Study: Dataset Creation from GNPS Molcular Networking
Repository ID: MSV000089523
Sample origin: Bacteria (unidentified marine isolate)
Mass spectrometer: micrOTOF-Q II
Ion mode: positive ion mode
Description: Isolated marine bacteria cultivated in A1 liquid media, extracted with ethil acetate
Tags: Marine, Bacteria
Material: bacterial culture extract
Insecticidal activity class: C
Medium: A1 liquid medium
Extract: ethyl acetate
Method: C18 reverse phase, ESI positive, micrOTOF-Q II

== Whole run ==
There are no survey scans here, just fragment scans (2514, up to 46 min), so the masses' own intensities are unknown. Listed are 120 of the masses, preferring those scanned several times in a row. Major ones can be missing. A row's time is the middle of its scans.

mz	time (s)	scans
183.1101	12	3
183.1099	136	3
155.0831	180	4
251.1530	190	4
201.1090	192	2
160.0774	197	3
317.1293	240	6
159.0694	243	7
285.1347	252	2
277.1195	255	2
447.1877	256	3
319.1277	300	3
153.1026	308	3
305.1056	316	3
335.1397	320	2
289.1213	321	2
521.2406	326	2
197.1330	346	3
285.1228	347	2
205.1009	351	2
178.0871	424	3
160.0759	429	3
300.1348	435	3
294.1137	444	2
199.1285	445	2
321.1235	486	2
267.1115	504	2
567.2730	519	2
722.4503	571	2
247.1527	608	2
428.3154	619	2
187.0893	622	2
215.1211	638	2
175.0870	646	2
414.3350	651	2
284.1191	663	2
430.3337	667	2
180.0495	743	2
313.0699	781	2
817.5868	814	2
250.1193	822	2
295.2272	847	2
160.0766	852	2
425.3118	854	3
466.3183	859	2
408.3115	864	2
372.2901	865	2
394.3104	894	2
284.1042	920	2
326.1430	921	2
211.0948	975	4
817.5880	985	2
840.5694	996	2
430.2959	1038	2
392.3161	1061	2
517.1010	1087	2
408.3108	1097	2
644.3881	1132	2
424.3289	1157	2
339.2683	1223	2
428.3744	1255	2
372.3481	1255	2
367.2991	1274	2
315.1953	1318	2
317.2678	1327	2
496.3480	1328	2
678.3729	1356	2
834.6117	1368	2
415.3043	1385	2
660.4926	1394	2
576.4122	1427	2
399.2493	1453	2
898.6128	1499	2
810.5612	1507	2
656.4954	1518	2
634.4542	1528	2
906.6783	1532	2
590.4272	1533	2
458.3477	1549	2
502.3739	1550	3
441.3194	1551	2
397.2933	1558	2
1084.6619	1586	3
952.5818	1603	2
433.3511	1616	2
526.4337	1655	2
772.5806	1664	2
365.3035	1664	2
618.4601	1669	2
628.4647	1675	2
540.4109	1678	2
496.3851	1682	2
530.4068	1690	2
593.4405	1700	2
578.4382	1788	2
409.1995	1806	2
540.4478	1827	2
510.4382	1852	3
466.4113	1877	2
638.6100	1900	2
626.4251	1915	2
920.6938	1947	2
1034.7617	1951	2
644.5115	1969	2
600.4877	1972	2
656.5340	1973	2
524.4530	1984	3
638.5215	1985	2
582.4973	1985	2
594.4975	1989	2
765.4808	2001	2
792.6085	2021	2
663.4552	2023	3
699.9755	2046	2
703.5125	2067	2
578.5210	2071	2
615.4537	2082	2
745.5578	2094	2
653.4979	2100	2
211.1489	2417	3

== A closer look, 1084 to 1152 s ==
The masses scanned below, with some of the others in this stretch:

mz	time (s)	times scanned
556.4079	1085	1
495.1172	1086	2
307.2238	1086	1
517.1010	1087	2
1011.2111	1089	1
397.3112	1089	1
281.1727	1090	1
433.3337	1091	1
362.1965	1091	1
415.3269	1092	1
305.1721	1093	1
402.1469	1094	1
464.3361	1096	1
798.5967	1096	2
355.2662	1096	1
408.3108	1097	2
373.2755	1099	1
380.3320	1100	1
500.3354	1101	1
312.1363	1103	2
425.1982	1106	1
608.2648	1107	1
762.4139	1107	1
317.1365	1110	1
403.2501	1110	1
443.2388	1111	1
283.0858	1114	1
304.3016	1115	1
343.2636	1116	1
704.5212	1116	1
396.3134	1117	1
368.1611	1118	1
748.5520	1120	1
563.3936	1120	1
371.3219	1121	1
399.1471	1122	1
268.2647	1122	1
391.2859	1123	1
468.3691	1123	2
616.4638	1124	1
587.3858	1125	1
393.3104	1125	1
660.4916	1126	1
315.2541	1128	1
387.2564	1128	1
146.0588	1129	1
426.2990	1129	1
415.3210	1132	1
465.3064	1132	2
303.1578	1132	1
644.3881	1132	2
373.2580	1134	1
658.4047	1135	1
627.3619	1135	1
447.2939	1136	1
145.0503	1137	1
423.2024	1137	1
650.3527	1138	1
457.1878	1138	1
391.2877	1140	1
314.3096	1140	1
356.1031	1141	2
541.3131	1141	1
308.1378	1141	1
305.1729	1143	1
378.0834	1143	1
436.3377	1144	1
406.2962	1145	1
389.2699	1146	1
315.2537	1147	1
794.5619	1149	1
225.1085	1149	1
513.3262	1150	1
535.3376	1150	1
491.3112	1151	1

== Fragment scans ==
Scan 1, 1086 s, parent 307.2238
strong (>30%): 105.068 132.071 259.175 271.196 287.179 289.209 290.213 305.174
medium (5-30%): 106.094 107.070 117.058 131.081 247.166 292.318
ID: Losses from the precursor: H2O to 289.209.

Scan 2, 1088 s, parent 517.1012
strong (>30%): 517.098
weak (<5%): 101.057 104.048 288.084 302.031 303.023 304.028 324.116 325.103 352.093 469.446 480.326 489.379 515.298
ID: No confident match or formula.

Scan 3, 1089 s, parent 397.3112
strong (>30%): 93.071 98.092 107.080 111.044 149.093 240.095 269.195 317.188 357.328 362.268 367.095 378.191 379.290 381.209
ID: Losses from the precursor: H2O + NH3 to 362.268. Small ions: 107.080 C3H11N2O2+.

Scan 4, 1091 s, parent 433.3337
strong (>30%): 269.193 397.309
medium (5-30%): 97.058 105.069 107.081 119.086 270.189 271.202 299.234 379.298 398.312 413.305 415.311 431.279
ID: C27H45O4+; most likely C27H44O4 as [M+H]+. No structure assigned.
Peak assignments:
- 105.069 C8H9+
- 119.086 C9H11+
- 271.202 C19H27O+
- 299.234 C21H31O+
- 379.298 C27H39O+ (3 H2O lost)
- 397.309 C27H41O2+ (2 H2O lost)

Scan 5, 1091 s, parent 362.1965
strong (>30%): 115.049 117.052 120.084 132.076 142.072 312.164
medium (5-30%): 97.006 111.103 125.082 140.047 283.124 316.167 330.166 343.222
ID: Losses from the precursor: CH4O to 330.166. Small ions: 115.049 C4H7N2O2+.

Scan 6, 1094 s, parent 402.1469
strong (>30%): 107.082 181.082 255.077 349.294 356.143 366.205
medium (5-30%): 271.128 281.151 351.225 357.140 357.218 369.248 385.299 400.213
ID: Not annotated.

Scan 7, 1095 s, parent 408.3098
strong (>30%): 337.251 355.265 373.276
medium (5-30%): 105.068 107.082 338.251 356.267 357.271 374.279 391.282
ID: The ion is C24H42NO4+.

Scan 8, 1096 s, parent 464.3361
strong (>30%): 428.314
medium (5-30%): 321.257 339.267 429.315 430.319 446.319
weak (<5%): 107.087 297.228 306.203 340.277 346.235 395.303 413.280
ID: Likely CC(CCC(=O)NCCC(=O)O)C1CCC2C3CCC4CC(O)CCC4(C)C3CC(O)C12C or a close isomer (C27H45NO5, [M+H]+).
Peak assignments:
- 306.203 C18H28NO3+
- 321.257 C24H33+
- 339.267 C24H35O+
- 346.235 C21H32NO3+
- 428.314 C27H42NO3+ (2 H2O lost)

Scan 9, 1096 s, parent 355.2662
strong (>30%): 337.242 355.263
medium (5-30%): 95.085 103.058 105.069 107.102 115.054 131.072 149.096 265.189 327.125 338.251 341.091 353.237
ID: Small ions: 149.096 C10H13O+, 115.054 C9H7+, 105.069 C8H9+, 95.085 C7H11+.

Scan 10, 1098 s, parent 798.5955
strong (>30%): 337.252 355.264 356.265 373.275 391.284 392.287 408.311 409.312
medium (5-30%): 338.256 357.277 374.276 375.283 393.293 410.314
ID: Ion formula probably C48H80NO8+. This ion alone may not settle the call.
Peak assignments:
- 337.252 C24H33O+
- 355.264 C24H35O2+
- 357.277 C24H37O2+
- 391.284 C24H39O4+
- 408.311 C24H42NO4+

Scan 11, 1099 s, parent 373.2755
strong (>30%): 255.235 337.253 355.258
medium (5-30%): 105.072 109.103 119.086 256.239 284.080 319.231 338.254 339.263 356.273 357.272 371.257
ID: C24H37O3+; most likely C24H36O3 as [M+H]+. No structure assigned. Some main peaks are unassigned, so the spectrum may be mixed.

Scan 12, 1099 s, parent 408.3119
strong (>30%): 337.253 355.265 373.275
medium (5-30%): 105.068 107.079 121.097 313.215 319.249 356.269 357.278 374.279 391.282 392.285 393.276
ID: The ion is C24H42NO4+.
Peak assignments:
- 105.068 C8H9+
- 313.215 C21H29O2+
- 337.253 C24H33O+
- 373.275 C24H37O3+ (H2O + NH3 lost)
- 391.282 C24H39O4+ (NH3 lost)

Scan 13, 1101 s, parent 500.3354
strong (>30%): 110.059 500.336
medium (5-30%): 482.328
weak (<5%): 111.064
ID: C30H46NO5+; most likely C30H45NO5 as [M+H]+. No structure assigned.
Peak assignments:
- 110.059 C6H8NO+
- 482.328 C30H44NO4+ (H2O lost)
- 500.336 C30H46NO5+ precursor

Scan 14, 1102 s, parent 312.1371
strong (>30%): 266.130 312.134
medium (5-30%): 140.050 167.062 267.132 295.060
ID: Ion formula probably C17H18N3O3+. This spectrum alone may not be enough to confirm it.

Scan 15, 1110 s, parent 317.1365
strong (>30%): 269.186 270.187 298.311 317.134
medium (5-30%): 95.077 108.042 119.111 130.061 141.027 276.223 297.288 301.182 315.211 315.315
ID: No confident match or formula.

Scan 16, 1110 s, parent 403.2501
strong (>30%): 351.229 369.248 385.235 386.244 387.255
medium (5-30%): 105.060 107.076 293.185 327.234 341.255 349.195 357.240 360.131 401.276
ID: The ion is C24H35O5+.

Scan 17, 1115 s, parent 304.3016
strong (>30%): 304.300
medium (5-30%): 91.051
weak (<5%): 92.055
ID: The ion is C21H38N+. A better scan would help confirm this.

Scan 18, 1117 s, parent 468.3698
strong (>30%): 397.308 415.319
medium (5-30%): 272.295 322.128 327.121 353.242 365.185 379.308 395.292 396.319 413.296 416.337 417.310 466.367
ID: The ion is C27H50NO5+.
Peak assignments:
- 272.295 C17H38NO+
- 397.308 C27H41O2+
- 415.319 C27H43O3+ (2 H2O + NH3 lost)
- 416.337 C23H46NO5+ (C4H4 lost)

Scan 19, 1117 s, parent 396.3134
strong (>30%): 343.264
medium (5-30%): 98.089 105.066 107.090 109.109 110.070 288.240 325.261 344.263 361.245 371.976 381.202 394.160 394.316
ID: Ion formula probably C23H42NO4+.

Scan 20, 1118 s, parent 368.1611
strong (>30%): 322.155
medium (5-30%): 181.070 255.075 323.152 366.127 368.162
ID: C20H22N3O4+; most likely C20H21N3O4 as [M+H]+. No structure assigned.
Structure candidates for C20H21N3O4 [M+H]+, most likely first:
- Neocitrullamon, NC(CCCN1C(=O)NC(c2ccccc2)(c2ccccc2)C1=O)C(=O)O 0.49
- something else 0.51
Peak assignments:
- 255.075 C14H11N2O3+
- 322.155 C19H20N3O2+ (CH2O2 lost)
- 368.162 C20H22N3O4+ precursor

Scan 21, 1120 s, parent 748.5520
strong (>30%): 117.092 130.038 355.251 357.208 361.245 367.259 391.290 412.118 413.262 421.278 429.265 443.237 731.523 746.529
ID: Ranked ion formulas (unconfirmed): C40H79NO9P+, score 0.54. Top candidate: [M+H]+ of C40H78NO9P. Under C40H79NO9P+: fragment formulas: 731.523 C40H76O9P+, 443.237 C19H40O9P+, 413.262 C19H42O7P+, 117.092 C6H13O2+. Losses from the precursor: NH3 to 731.523.

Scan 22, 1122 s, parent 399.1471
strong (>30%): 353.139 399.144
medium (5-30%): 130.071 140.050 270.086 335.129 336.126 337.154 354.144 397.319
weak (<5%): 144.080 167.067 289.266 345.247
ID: Losses from the precursor: CH2O2 to 353.139, CH2O2 + H2O to 335.129.

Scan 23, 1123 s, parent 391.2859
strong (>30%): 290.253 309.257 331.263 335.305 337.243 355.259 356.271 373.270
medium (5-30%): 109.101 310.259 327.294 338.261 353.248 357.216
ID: The ion is C24H39O4+.
Peak assignments:
- 109.101 C8H13+
- 309.257 C23H33+
- 331.263 C22H35O2+ (C2H4O2 lost)
- 355.259 C24H35O2+ (2 H2O lost)
- 373.270 C24H37O3+ (H2O lost)

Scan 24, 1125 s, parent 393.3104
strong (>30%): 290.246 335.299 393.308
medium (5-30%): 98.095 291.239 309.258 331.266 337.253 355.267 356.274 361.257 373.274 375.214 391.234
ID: Small ions: 98.095 C6H12N+.

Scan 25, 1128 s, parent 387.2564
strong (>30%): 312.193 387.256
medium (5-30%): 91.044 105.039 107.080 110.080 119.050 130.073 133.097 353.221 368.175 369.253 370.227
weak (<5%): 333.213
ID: Losses from the precursor: NH3 to 370.227. Small ions: 107.080 C3H11N2O2+.

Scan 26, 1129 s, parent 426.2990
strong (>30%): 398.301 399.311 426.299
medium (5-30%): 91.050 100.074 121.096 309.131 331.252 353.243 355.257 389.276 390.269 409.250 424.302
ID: Losses from the precursor: CO to 398.301. Small ions: 121.096 C4H13N2O2+.

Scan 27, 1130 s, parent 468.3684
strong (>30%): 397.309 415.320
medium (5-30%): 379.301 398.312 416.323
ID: [M+NH4]+ of C27H46O5; a weak lead is trihydroxycholestanoic acid, CC(CCCC(C)C1CCC2C3C(O)CC4CC(O)CCC4(C)C3CC(O)C12C)C(=O)O or something close to it. A better scan would help confirm this.
Peak assignments:
- 397.309 C27H41O2+
- 415.320 C27H43O3+ (2 H2O + NH3 lost)

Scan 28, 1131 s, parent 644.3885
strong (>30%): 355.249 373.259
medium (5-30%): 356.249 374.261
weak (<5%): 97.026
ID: Ion formula probably C29H58NO14+.
Peak assignments:
- 373.259 C20H37O6+

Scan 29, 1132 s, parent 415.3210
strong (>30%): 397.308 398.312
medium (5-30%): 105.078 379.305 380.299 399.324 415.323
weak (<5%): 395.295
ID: C27H43O3+; most likely C27H42O3 as [M+H]+. No structure assigned. Likely class: Steroids and steroid derivatives.
Structure candidates for C27H42O3 [M+H]+, most likely first:
- delta7-Dafachronic acid, CC(CCCC(C)C1CCC2C3=CCC4CC(=O)CCC4(C)C3CCC21C)C(=O)O 0.18
- something else 0.82
Peak assignments:
- 397.308 C27H41O2+ (H2O lost)
- 415.323 C27H43O3+ precursor

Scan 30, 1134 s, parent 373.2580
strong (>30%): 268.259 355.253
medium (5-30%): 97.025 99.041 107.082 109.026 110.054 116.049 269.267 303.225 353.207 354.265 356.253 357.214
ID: Small ions: 116.049 C8H6N+.

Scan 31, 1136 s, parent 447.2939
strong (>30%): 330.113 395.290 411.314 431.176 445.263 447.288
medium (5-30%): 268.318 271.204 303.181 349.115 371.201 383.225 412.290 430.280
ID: Losses from the precursor: HCl to 411.314.

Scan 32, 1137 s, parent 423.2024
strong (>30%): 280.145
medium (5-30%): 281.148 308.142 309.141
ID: C23H27N4O4+; most likely C23H26N4O4 as [M+H]+. No structure assigned.
Structure candidates for C23H26N4O4 [M+H]+, most likely first:
- CCC(C)C(NC(=O)c1cc2c(cn1)[nH]c1ccccc12)C(=O)N1CCCC1C(=O)O 0.18
- CC(C)CC(NC(=O)c1cc2c(cn1)[nH]c1ccccc12)C(=O)N1CCCC1C(=O)O 0.15
- something else 0.67

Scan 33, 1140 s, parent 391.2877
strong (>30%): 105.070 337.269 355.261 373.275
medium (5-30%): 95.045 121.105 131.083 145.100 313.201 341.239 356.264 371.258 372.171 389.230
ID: The ion is C24H39O4+. Some main peaks are unassigned, so the spectrum may be mixed.

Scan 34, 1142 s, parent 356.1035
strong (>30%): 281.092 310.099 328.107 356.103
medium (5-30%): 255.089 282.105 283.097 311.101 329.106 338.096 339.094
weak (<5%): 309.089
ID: C21H14N3O3+; most likely C21H13N3O3 as [M+H]+. No structure assigned.

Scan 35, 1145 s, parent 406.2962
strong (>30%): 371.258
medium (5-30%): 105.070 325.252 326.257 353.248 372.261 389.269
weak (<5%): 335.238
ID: C24H40NO4+; most likely C24H36O4 as [M+NH4]+. No structure assigned.
Structure candidates for C24H36O4 [M+NH4]+, most likely first:
- 3,12-Diketocholanic acid, CC(CCC(=O)O)C1CCC2C3CCC4CC(=O)CCC4(C)C3CC(=O)C12C 0.45
- 3,7-Diketocholanic acid, CC(CCC(=O)O)C1CCC2C3C(=O)CC4CC(=O)CCC4(C)C3CCC12C 0.07
- something else 0.48
Peak assignments:
- 105.070 C8H9+
- 325.252 C23H33O+
- 335.238 C24H31O+
- 353.248 C24H33O2+ (2 H2O + NH3 lost)
- 371.258 C24H35O3+ (H2O + NH3 lost)
- 389.269 C24H37O4+ (NH3 lost)

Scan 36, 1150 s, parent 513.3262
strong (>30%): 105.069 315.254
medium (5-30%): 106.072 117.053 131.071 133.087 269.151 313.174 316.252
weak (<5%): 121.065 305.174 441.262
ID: Small ions: 117.053 C5H9O3+, 105.069 C8H9+.

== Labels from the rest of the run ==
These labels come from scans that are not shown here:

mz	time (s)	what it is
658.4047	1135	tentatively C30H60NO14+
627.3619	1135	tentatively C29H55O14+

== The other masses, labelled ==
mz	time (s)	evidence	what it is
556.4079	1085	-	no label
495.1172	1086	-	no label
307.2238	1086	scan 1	no label
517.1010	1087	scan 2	no label
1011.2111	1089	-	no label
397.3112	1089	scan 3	no label
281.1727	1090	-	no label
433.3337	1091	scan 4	probably C27H44O4 [M+H]+
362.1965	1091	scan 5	no label
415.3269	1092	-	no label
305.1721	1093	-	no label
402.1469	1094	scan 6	no label
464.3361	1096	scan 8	likely CC(CCC(=O)NCCC(=O)O)C1CCC2C3CCC4CC(O)CCC4(C)C3CC(O)C12C or an isomer, C27H45NO5 [M+H]+
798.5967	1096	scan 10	tentatively C48H80NO8+
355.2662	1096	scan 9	no label
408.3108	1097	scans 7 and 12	probably C24H42NO4+
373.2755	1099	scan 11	probably C24H36O3 [M+H]+ (the spectrum may be mixed)
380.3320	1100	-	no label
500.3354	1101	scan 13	probably C30H45NO5 [M+H]+
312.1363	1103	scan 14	tentatively C17H18N3O3+
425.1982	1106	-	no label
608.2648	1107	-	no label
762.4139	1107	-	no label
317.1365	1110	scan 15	no label
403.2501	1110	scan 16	probably C24H35O5+
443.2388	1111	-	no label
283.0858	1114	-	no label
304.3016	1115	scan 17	probably C21H38N+
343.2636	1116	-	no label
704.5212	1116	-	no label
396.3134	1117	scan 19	tentatively C23H42NO4+
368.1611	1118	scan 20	probably C20H21N3O4 [M+H]+
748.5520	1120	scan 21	no label
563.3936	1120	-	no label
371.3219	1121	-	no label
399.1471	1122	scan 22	no label
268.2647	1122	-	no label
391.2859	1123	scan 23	C24H39O4+
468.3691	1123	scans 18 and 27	tentatively trihydroxycholestanoic acid or an isomer, C27H46O5 [M+NH4]+
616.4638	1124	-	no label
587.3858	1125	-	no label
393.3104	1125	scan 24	no label
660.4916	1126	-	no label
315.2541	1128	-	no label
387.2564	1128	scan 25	no label
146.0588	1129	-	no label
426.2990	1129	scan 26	no label
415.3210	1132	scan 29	probably C27H42O3 [M+H]+
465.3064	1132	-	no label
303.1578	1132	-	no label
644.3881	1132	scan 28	tentatively C29H58NO14+
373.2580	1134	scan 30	no label
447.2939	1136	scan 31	no label
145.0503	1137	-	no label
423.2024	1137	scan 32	probably C23H26N4O4 [M+H]+
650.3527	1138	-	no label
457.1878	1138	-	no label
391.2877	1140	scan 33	probably C24H39O4+ (the spectrum may be mixed)
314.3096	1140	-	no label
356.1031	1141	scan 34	probably C21H13N3O3 [M+H]+
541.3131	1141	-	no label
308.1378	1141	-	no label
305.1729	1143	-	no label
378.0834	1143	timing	probably [M+Na]+ of the molecule that gives 356.1031 (C21H13N3O3)
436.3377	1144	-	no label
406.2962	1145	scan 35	probably C24H36O4 [M+NH4]+
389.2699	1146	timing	probably [M+H]+ of the molecule that gives 406.2962 (C24H36O4)
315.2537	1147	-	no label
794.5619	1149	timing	probably [2M+NH4]+ of the molecule that gives 406.2962 (C24H36O4)
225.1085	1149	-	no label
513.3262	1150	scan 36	no label
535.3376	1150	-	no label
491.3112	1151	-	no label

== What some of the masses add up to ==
- At 1141 s, 2 masses probably come from one molecule, C21H13N3O3: 356.1031 [M+H]+ and 378.0834 [M+Na]+.
- At 1145 s, 3 masses probably come from one molecule, C24H36O4: 406.2962 [M+NH4]+, 389.2699 [M+H]+ and 794.5619 [2M+NH4]+.